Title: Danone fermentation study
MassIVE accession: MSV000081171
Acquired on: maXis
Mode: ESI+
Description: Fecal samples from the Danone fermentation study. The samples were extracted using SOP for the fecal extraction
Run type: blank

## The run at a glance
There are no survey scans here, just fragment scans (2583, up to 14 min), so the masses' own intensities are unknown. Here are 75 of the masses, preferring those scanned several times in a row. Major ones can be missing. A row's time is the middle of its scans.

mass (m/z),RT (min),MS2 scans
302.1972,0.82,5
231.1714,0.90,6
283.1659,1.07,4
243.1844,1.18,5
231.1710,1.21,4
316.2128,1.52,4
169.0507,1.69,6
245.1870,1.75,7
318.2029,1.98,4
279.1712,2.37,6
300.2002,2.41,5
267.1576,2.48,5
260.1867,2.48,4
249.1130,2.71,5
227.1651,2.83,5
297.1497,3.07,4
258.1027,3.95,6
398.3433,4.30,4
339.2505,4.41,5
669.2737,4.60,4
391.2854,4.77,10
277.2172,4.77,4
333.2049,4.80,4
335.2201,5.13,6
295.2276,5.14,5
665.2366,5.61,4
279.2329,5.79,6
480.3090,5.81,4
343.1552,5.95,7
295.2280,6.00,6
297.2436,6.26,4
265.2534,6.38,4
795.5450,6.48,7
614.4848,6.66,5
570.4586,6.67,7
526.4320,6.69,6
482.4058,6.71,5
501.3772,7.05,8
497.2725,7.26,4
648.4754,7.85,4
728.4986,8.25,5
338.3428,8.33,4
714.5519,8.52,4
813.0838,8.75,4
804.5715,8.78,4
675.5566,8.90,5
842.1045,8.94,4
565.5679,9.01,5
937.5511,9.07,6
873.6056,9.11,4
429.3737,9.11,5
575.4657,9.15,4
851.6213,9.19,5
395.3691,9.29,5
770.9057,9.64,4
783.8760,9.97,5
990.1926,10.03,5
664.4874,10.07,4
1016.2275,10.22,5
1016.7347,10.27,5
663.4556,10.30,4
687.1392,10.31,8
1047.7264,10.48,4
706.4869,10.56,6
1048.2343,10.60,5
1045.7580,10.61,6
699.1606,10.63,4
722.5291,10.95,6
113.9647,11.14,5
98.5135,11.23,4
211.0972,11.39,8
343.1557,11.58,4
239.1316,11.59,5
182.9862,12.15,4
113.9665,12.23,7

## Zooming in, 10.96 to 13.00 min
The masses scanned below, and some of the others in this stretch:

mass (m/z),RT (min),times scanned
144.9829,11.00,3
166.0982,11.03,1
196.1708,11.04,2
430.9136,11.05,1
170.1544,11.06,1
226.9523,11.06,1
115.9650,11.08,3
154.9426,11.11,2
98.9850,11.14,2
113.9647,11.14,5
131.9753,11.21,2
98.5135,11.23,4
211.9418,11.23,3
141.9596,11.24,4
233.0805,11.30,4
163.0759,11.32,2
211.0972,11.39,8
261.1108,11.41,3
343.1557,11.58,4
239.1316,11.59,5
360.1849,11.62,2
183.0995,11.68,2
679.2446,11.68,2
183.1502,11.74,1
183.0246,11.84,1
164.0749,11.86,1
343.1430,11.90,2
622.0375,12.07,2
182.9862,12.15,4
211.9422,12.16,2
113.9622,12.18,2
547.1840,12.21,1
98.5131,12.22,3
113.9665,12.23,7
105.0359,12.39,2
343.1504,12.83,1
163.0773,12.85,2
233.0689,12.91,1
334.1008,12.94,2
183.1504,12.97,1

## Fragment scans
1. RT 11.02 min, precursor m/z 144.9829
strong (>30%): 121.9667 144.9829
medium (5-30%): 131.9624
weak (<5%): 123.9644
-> Reads as inorganic or metal-containing ion.

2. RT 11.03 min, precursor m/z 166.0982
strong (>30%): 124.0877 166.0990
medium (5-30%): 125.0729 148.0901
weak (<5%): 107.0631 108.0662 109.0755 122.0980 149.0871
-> Ion C8H12N3O+, likely [M+H]+ of C8H11N3O; structure open. A better scan would help confirm this.
Possible structures for C8H11N3O [M+H]+ (probability): CC(=O)Nc1ccc(C)c(N)n1 (in silico), p=0.07; CC(=O)Nc1nc(N)ccc1C (in silico), p=0.03; other, p=0.90
Annotated peaks: 166.0990 C8H12N3O+ (precursor); 124.0877 C6H10N3+; 109.0755 C6H9N2+

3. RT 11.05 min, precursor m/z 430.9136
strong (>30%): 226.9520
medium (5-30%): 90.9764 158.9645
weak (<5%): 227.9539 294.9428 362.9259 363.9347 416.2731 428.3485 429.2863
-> Reads as salt cluster ion.

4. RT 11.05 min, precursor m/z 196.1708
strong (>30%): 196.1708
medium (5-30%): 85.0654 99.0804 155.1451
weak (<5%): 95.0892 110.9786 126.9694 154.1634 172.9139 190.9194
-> Tentative composition C12H22NO+.

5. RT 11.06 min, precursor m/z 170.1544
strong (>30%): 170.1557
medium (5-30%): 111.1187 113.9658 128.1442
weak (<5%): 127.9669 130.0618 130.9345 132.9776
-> Ion C10H20NO+, likely [M+H]+ of C10H19NO; structure open.

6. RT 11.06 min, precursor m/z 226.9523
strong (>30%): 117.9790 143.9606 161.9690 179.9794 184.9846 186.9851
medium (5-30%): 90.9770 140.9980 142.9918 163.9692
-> Reads as salt cluster ion.

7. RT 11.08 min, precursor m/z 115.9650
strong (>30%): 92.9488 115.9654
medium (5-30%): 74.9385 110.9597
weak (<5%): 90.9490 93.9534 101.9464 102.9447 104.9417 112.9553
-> Reads as inorganic or metal-containing ion.

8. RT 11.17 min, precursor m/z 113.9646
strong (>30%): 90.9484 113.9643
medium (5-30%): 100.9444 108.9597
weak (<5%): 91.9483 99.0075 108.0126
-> Probably not a sample metabolite as such: iron adduct ion, FeC2H4NO+.

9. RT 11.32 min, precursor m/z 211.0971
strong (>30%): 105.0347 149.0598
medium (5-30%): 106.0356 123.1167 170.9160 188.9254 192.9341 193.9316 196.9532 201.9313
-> Ion C11H15O4+, likely [M+H]+ of C11H14O4; structure open. Likely class: Benzene and substituted derivatives.
Possible structures for C11H14O4 [M+H]+ (probability): 2-(2-Hydroxyethoxy)ethyl benzoate, O=C(OCCOCCO)c1ccccc1, p=0.38; 2-(methoxymethoxy)ethyl benzoate, COCOCCOC(=O)c1ccccc1, p=0.03; other, p=0.59
Annotated peaks: 149.0598 C9H9O2+; 123.1167 C9H15+; 105.0347 C7H5O+

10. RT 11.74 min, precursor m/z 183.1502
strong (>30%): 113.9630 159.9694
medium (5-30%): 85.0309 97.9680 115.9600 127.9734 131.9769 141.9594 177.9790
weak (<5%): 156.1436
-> Reads as inorganic or metal-containing ion.

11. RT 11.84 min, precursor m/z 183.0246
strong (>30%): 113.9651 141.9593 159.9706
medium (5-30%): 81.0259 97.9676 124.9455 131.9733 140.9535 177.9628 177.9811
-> Reads as inorganic or metal-containing ion.

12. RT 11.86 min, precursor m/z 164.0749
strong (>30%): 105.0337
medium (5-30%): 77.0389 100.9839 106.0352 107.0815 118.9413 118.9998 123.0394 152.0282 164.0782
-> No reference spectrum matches. Formula: undetermined.

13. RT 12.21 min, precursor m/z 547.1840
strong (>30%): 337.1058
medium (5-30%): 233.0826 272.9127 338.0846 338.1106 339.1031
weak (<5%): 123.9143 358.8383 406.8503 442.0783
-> Tentative composition C27H31O12+.

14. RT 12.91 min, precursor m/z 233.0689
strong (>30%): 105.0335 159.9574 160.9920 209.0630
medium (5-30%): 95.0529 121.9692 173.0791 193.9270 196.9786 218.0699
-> Tentative composition C13H10N2NaO+.

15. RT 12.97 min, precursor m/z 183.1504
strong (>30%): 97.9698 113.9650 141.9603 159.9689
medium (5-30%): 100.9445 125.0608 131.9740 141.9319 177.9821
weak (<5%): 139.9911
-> Tentative composition C10H19N2O+. This spectrum alone may not be enough to confirm it. Much of the strong signal is not assigned to this ion.

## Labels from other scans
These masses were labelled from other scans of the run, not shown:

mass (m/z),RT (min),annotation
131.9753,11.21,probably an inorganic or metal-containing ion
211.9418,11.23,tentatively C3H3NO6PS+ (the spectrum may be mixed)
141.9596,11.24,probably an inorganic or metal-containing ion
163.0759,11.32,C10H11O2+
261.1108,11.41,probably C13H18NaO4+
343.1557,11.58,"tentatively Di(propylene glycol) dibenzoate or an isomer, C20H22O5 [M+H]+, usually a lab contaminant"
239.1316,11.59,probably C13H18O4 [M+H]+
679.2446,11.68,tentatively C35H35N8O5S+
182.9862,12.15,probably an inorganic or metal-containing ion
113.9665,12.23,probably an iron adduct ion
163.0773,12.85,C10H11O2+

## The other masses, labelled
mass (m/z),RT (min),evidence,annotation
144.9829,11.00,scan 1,probably an inorganic or metal-containing ion
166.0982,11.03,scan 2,probably C8H11N3O [M+H]+
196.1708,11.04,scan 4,tentatively C12H22NO+
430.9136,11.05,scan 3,probably a salt cluster ion
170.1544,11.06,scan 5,probably C10H19NO [M+H]+
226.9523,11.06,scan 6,probably a salt cluster ion
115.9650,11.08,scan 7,probably an inorganic or metal-containing ion
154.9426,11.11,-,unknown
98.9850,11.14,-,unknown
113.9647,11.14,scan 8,probably an iron adduct ion
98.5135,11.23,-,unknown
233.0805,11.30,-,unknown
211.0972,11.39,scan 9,probably C11H14O4 [M+H]+
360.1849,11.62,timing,"probably [M+NH4]+ of the molecule that gives 343.1557 (tentatively Di(propylene glycol) dibenzoate or an isomer), usually a lab contaminant"
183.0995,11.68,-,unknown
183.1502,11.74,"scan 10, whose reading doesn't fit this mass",unknown
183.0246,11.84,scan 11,probably an inorganic or metal-containing ion
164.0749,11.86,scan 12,unknown
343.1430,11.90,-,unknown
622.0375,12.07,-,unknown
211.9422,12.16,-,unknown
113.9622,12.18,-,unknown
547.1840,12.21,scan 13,tentatively C27H31O12+
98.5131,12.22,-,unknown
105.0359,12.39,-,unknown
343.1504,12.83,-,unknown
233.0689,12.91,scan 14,tentatively C13H10N2NaO+
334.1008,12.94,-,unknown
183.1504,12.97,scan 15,tentatively C10H19N2O+ (the spectrum may be mixed)

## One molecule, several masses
- At 11.58 min, 2 masses probably come from one molecule, tentatively Di(propylene glycol) dibenzoate or an isomer (C20H22O5), usually a lab contaminant: 343.1557 [M+H]+ and 360.1849 [M+NH4]+.